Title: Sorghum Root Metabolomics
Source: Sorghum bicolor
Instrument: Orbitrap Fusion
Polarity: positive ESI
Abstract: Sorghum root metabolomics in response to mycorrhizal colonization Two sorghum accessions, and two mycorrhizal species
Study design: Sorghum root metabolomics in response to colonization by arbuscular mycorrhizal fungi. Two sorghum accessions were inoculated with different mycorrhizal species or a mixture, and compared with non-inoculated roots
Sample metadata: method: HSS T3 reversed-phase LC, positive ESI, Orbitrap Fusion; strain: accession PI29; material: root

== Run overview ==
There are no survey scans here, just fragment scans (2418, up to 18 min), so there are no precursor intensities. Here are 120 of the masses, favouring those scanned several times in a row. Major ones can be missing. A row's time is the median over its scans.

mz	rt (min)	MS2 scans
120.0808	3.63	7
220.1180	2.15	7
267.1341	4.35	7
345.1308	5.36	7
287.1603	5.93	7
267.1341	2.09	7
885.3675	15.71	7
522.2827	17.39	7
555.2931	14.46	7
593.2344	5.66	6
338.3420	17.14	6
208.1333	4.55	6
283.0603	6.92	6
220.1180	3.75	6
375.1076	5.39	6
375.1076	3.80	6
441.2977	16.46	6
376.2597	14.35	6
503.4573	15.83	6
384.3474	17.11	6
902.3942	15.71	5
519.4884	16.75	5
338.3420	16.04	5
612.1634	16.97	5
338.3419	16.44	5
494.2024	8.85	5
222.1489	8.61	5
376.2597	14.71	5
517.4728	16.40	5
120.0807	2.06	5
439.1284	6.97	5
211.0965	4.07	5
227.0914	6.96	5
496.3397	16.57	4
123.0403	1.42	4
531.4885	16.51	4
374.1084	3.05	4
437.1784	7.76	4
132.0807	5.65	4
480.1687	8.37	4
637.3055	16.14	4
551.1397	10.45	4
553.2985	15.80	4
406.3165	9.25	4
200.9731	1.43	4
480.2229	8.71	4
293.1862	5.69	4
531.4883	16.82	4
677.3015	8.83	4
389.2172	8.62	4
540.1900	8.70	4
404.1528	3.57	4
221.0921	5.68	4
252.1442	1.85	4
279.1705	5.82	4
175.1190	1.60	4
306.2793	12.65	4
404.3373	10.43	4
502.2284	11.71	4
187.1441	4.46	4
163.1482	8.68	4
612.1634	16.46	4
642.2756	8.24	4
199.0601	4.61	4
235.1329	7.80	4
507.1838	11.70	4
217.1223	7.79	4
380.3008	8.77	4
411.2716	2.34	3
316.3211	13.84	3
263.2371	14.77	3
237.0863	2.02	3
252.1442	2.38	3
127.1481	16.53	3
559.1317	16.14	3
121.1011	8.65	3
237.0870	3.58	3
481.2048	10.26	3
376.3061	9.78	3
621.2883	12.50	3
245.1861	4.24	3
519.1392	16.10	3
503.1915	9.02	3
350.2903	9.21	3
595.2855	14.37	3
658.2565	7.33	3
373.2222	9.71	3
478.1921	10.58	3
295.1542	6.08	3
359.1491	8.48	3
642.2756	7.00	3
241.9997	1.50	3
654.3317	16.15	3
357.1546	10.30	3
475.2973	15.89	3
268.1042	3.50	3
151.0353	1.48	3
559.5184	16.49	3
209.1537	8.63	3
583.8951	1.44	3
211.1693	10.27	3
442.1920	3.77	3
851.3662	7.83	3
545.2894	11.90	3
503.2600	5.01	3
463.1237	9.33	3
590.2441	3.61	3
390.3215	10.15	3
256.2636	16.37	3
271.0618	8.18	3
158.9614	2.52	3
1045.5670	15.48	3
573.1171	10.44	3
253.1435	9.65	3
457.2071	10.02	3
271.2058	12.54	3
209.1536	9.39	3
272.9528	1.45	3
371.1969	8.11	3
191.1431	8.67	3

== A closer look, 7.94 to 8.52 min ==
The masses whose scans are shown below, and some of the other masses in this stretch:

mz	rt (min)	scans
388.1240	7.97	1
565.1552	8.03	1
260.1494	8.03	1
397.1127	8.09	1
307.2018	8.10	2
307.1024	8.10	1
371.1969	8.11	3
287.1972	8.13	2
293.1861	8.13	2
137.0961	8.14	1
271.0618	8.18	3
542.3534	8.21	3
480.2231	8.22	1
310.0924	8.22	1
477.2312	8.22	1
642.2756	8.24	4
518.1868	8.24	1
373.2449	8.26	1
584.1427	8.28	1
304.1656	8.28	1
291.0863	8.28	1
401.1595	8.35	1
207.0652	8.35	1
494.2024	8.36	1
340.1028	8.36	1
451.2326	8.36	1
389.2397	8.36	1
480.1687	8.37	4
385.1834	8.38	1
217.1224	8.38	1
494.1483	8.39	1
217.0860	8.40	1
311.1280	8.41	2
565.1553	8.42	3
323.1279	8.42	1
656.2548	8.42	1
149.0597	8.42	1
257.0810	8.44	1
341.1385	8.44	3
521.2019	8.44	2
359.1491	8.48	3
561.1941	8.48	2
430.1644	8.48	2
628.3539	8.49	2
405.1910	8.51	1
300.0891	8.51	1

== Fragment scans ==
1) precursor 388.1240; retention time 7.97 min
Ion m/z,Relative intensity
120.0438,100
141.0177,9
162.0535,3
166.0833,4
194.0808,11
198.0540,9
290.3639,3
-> Composition C16H22NO10+; not identified further.
Peaks: 120.0438 C7H6NO+; 141.0177 C6H5O4+; 194.0808 C10H12NO3+ (C6H10O7 lost); 198.0540 C12H8NO2+

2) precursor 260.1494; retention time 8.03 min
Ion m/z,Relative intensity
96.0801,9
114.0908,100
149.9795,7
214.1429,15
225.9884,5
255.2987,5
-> Ion C12H22NO5+, likely [M+H]+ of C12H21NO5; structure open.
Structure candidates for C12H21NO5 [M+H]+, most likely first: 0.46 6-(5-carboxypentylamino)-6-oxohexanoic acid, O=C(O)CCCCCNC(=O)CCCCC(=O)O; 0.07 6-(6-aminohexanoyloxy)-6-oxohexanoic acid, NCCCCCC(=O)OC(=O)CCCCC(=O)O; 0.47 other
Peaks: 96.0801 C6H10N+ (C6H12O5 lost); 114.0908 C6H12NO+ (C6H10O4 lost); 214.1429 C11H20NO3+ (CH2O2 lost)

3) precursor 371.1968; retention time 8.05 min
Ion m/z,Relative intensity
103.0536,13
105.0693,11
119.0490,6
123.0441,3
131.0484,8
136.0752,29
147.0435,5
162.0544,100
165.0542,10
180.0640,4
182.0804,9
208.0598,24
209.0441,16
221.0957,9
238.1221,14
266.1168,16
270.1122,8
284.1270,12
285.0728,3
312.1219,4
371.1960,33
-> Composition C21H27N2O4+; not identified further.
Peaks: 103.0536 C8H7+; 105.0693 C8H9+; 119.0490 C8H7O+; 131.0484 C9H7O+; 136.0752 C8H10NO+; 147.0435 C9H7O2+; 162.0544 C9H8NO2+; 165.0542 C9H9O3+; 182.0804 C9H12NO3+ (C12H15NO lost); 208.0598 C10H10NO4+ (C11H17N lost); 221.0957 C16H13O+ (C5H14N2O3 lost); 238.1221 C16H16NO+ (C5H11NO3 lost); 266.1168 C17H16NO2+ (C4H11NO2 lost); 270.1122 C16H16NO3+ (C5H11NO lost); 284.1270 C17H18NO3+ (C4H9NO lost); 312.1219 C18H18NO4+ (C3H9N lost); 371.1960 C21H27N2O4+ precursor

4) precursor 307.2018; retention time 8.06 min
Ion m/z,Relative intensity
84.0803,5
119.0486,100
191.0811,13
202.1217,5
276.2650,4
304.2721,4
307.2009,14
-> Ion C17H27N2O3+, likely [M+H]+ of C17H26N2O3; structure open.
Peaks: 84.0803 C5H10N+; 119.0486 C8H7O+ (C9H20N2O2 lost); 191.0811 C10H11N2O2+ (C7H16O lost); 202.1217 C13H16NO+ (C4H11NO2 lost); 307.2009 C17H27N2O3+ precursor

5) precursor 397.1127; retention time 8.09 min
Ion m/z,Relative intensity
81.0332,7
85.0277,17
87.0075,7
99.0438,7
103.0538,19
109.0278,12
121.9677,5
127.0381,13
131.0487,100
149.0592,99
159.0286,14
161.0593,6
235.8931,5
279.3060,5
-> Ion C18H21O10+, likely [M+H]+ of C18H20O10; structure open.
Structure candidates for C18H20O10 [M+H]+, most likely first: 0.17 O=C(O)CC(=O)OCC1OC(OC(=O)C=Cc2ccccc2)C(O)C(O)C1O (in silico); 0.83 other
Peaks: 81.0332 C5H5O+; 85.0277 C4H5O2+; 87.0075 C3H3O3+; 99.0438 C5H7O2+; 103.0538 C8H7+; 109.0278 C6H5O2+; 127.0381 C6H7O3+; 131.0487 C9H7O+; 149.0592 C9H9O2+; 159.0286 C6H7O5+; 161.0593 C10H9O2+

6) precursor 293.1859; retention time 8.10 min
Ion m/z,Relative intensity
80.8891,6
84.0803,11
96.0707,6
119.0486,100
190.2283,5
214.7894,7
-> Composition C16H25N2O3+; not identified further.
Peaks: 84.0803 C5H10N+; 119.0486 C8H7O+ (C8H18N2O2 lost)

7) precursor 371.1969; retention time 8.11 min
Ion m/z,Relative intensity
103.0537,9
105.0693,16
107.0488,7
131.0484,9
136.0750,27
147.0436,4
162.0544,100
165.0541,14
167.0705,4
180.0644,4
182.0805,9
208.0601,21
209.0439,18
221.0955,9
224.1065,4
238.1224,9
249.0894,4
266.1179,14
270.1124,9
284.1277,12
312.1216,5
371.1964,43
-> Composition C21H27N2O4+; not identified further.
Peaks: 103.0537 C8H7+; 105.0693 C8H9+; 107.0488 C7H7O+; 131.0484 C9H7O+; 136.0750 C8H10NO+; 162.0544 C9H8NO2+; 165.0541 C9H9O3+; 180.0644 C9H10NO3+ (C12H17NO lost); 182.0805 C9H12NO3+ (C12H15NO lost); 208.0601 C10H10NO4+ (C11H17N lost); 221.0955 C16H13O+ (C5H14N2O3 lost); 238.1224 C16H16NO+ (C5H11NO3 lost); 270.1124 C16H16NO3+ (C5H11NO lost); 284.1277 C17H18NO3+ (C4H9NO lost); 312.1216 C18H18NO4+ (C3H9N lost); 371.1964 C21H27N2O4+ precursor

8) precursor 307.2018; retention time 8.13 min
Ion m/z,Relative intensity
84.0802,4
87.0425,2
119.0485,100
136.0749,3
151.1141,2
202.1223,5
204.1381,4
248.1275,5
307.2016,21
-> Ion C17H27N2O3+, likely [M+H]+ of C17H26N2O3; structure open.
Peaks: 84.0802 C5H10N+; 119.0485 C8H7O+ (C9H20N2O2 lost); 202.1223 C13H16NO+ (C4H11NO2 lost); 248.1275 C14H18NO3+ (C3H9N lost); 307.2016 C17H27N2O3+ precursor

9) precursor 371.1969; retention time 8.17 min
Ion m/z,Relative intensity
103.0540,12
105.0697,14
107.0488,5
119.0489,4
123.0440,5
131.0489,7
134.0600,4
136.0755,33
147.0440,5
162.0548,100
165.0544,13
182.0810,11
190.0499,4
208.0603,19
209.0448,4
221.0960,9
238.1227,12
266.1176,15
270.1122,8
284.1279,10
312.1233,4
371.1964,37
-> Composition C21H27N2O4+; not identified further.
Peaks: 103.0540 C8H7+; 105.0697 C8H9+; 107.0488 C7H7O+; 119.0489 C8H7O+; 123.0440 C7H7O2+; 131.0489 C9H7O+; 134.0600 C8H8NO+; 136.0755 C8H10NO+; 147.0440 C9H7O2+; 162.0548 C9H8NO2+; 165.0544 C9H9O3+; 182.0810 C9H12NO3+ (C12H15NO lost); 190.0499 C10H8NO3+ (C11H19NO lost); 208.0603 C10H10NO4+ (C11H17N lost); 221.0960 C16H13O+ (C5H14N2O3 lost); 238.1227 C16H16NO+ (C5H11NO3 lost); 266.1176 C17H16NO2+ (C4H11NO2 lost); 270.1122 C16H16NO3+ (C5H11NO lost); 284.1279 C17H18NO3+ (C4H9NO lost); 371.1964 C21H27N2O4+ precursor

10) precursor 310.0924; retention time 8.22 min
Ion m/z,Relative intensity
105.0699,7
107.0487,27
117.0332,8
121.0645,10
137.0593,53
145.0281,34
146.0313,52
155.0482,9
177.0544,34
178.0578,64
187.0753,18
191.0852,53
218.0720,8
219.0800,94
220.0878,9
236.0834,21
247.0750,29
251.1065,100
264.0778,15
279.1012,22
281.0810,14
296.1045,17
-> By mass alone: 137.0593 C8H9O2+, 121.0645 C8H9O+, 107.0487 C7H7O+, 105.0699 C8H9+. Formula: undetermined. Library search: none.

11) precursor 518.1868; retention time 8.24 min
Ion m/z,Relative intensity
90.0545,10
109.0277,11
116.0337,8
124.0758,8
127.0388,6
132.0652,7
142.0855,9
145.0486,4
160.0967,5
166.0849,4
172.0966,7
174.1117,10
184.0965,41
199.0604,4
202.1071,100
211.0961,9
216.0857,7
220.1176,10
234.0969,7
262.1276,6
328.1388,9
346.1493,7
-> Composition C22H32NO13+; not identified further.
Peaks: 90.0545 C3H8NO2+; 109.0277 C6H5O2+; 116.0337 C4H6NO3+; 124.0758 C7H10NO+; 127.0388 C6H7O3+; 132.0652 C5H10NO3+; 142.0855 C7H12NO2+; 145.0486 C6H9O4+; 160.0967 C7H14NO3+; 166.0849 C9H12NO2+; 172.0966 C8H14NO3+; 174.1117 C8H16NO3+; 184.0965 C9H14NO3+; 199.0604 C9H11O5+; 202.1071 C9H16NO4+; 211.0961 C11H15O4+; 216.0857 C9H14NO5+; 220.1176 C9H18NO5+; 234.0969 C9H16NO6+; 262.1276 C11H20NO6+; 328.1388 C15H22NO7+ (C7H10O6 lost); 346.1493 C15H24NO8+ (C7H8O5 lost)

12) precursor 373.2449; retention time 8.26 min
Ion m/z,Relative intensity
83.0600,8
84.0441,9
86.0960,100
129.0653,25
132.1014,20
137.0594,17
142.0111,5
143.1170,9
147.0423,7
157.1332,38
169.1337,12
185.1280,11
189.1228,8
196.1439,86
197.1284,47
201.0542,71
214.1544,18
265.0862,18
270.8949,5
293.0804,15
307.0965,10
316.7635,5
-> Ion C17H33N4O5+, likely [M+H]+ of C17H32N4O5; structure open.
Peaks: 83.0600 C4H7N2+; 84.0441 C4H6NO+; 86.0960 C5H12N+; 129.0653 C5H9N2O2+; 132.1014 C6H14NO2+; 137.0594 C8H9O2+; 143.1170 C7H15N2O+; 157.1332 C8H17N2O+; 169.1337 C9H17N2O+; 185.1280 C9H17N2O2+ (C8H16N2O3 lost); 189.1228 C8H17N2O3+ (C9H16N2O2 lost); 196.1439 C10H18N3O+ (C7H15NO4 lost); 197.1284 C10H17N2O2+ (C7H16N2O3 lost); 201.0542 C12H9O3+; 214.1544 C10H20N3O2+ (C7H13NO3 lost)

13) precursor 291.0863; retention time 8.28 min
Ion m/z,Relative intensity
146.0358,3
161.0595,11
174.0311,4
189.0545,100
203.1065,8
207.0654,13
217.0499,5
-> Composition C15H15O6+; not identified further.
Peaks: 161.0595 C10H9O2+ (C5H6O4 lost); 189.0545 C11H9O3+ (C4H6O3 lost); 203.1065 C13H15O2+ (C2O4 lost); 207.0654 C11H11O4+ (C4H4O2 lost)

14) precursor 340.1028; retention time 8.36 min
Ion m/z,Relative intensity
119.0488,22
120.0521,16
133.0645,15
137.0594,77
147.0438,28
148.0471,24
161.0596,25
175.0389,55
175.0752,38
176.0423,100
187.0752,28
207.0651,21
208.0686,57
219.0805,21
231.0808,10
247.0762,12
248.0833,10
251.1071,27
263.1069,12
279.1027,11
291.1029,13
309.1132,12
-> Composition C15H18NO8+; not identified further.
Peaks: 119.0488 C8H7O+; 133.0645 C9H9O+; 137.0594 C8H9O2+; 147.0438 C9H7O2+ (C6H11NO6 lost); 161.0596 C10H9O2+ (C5H9NO6 lost); 175.0389 C10H7O3+ (C5H11NO5 lost); 175.0752 C11H11O2+ (C4H7NO6 lost); 187.0752 C12H11O2+ (C3H7NO6 lost); 207.0651 C11H11O4+ (C4H7NO4 lost)

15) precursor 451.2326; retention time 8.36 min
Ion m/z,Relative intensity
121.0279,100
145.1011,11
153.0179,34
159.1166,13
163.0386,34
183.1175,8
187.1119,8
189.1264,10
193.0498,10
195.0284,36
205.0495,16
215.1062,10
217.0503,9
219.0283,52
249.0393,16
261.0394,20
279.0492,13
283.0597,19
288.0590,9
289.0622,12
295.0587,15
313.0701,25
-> By mass alone: 159.1166 C12H15+, 145.1011 C11H13+. Formula: undetermined. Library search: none.

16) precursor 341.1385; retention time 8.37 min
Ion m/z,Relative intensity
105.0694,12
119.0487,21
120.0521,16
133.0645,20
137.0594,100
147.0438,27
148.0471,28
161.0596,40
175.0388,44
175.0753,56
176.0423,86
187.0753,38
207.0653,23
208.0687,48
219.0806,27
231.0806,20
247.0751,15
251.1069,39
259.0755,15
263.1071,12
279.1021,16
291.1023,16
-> Composition C20H21O5+; not identified further.
Peaks: 105.0694 C8H9+; 119.0487 C8H7O+; 133.0645 C9H9O+; 137.0594 C8H9O2+; 147.0438 C9H7O2+ (C11H14O3 lost); 161.0596 C10H9O2+ (C10H12O3 lost); 175.0388 C10H7O3+ (C10H14O2 lost); 175.0753 C11H11O2+ (C9H10O3 lost); 187.0753 C12H11O2+ (C8H10O3 lost); 207.0653 C11H11O4+ (C9H10O lost); 219.0806 C16H11O+ (C4H10O4 lost); 231.0806 C17H11O+; 247.0751 C17H11O2+

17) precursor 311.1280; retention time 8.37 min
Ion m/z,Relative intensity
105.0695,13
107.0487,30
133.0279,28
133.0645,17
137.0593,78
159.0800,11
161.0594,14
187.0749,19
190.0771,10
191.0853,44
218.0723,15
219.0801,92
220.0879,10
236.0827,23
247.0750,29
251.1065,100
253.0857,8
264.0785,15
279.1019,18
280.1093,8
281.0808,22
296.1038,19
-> Composition C19H19O4+; not identified further.
Peaks: 105.0695 C8H9+; 107.0487 C7H7O+; 133.0279 C8H5O2+ (C11H14O2 lost); 133.0645 C9H9O+ (C10H10O3 lost); 137.0593 C8H9O2+ (C11H10O2 lost); 159.0800 C11H11O+ (C8H8O3 lost); 161.0594 C10H9O2+ (C9H10O2 lost); 187.0749 C12H11O2+ (C7H8O2 lost); 190.0771 C15H10+•; 191.0853 C15H11+ (C4H8O4 lost); 218.0723 C16H10O+•; 219.0801 C16H11O+ (C3H8O3 lost); 236.0827 C16H12O2+•; 247.0750 C17H11O2+; 251.1065 C17H15O2+ (C2H4O2 lost); 253.0857 C16H13O3+ (C3H6O lost); 281.0808 C17H13O4+ (C2H6 lost); 296.1038 C18H16O4+•

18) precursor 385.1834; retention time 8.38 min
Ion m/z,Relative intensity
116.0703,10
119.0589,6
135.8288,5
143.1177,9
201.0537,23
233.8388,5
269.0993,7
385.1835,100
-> By mass alone: 143.1177 C7H15N2O+, 116.0703 C5H10NO2+. Candidate ion formulas, none certain: C15H25N6O6+ 0.15. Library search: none.

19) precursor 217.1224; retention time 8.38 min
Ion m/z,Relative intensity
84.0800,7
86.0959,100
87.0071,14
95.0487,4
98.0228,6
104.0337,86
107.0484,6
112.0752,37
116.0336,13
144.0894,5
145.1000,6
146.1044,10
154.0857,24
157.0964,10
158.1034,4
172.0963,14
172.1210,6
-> By mass alone: 107.0484 C7H7O+, 86.0959 C5H12N+, 84.0800 C5H10N+. Commonly read as 86.0959 (leucine or isoleucine immonium), though other structures fit. Formula: undetermined. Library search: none.

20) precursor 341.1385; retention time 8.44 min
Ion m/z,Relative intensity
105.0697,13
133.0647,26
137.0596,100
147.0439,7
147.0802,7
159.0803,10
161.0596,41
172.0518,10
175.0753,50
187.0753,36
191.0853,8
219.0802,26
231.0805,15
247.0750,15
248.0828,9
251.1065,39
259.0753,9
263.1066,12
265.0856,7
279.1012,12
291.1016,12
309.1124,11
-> Composition C20H21O5+; not identified further.
Structure candidates for C20H22O6 [M+H-H2O]+, most likely first: 0.09 Dehydrodiconiferyl alcohol, COc1cc(C2Oc3c(OC)cc(C=CCO)cc3C2CO)ccc1O; 0.03 COc1cc(C2Oc3cc(C=CCO)cc(OC)c3C2CO)ccc1O; 0.88 other
Peaks: 105.0697 C8H9+; 133.0647 C9H9O+; 137.0596 C8H9O2+; 147.0439 C9H7O2+ (C11H14O3 lost); 147.0802 C10H11O+ (C10H10O4 lost); 159.0803 C11H11O+ (C9H10O4 lost); 161.0596 C10H9O2+ (C10H12O3 lost); 172.0518 C11H8O2+•; 175.0753 C11H11O2+ (C9H10O3 lost); 187.0753 C12H11O2+ (C8H10O3 lost); 191.0853 C15H11+ (C5H10O5 lost); 219.0802 C16H11O+ (C4H10O4 lost); 231.0805 C17H11O+; 247.0750 C17H11O2+; 251.1065 C17H15O2+ (C3H6O3 lost); 259.0753 C18H11O2+; 263.1066 C18H15O2+ (C2H6O3 lost); 265.0856 C17H13O3+ (C3H8O2 lost); 279.1012 C18H15O3+ (C2H6O2 lost)

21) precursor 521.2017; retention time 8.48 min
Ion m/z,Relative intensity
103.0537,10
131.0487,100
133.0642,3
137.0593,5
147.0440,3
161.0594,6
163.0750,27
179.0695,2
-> Composition C26H33O11+; not identified further.
Peaks: 103.0537 C8H7+; 131.0487 C9H7O+; 137.0593 C8H9O2+; 161.0594 C10H9O2+; 163.0750 C10H11O2+

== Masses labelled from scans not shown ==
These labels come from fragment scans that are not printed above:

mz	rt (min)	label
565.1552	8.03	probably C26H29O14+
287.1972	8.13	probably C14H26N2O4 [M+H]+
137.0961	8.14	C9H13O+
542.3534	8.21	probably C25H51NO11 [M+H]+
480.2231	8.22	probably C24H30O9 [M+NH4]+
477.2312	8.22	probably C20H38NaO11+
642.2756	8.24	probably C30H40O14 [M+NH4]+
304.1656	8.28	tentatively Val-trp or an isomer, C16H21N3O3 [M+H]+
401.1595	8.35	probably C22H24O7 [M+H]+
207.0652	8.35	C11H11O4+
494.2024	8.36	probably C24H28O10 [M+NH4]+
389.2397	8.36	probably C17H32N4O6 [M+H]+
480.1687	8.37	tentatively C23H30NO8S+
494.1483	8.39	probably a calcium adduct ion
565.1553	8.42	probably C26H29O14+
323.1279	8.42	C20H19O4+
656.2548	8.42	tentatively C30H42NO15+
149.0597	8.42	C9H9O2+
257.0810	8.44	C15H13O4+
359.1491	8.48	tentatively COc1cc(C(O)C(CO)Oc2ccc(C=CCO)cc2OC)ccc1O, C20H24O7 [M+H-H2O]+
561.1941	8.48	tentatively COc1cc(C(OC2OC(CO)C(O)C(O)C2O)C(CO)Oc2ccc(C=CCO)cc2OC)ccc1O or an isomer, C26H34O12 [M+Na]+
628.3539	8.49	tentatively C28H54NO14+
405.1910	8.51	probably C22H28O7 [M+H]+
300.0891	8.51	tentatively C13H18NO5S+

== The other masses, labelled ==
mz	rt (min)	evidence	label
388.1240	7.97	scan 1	C16H22NO10+
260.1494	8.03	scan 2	probably C12H21NO5 [M+H]+
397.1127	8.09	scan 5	probably C18H20O10 [M+H]+
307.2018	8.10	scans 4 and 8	probably C17H26N2O3 [M+H]+
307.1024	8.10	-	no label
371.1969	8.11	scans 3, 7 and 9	C21H27N2O4+
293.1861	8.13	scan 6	C16H25N2O3+
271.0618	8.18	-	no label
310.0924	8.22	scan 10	no label
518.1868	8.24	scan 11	C22H32NO13+
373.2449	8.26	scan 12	probably C17H32N4O5 [M+H]+
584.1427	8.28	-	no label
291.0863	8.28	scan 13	C15H15O6+
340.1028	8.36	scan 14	C15H18NO8+
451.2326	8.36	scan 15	no label
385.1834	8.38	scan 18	no label
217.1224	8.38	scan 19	no label
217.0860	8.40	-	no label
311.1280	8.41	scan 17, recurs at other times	C19H19O4+ (perhaps background, or a peak's tail)
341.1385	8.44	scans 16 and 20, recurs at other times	C20H21O5+ (perhaps background, or a peak's tail)
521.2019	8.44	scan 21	C26H33O11+
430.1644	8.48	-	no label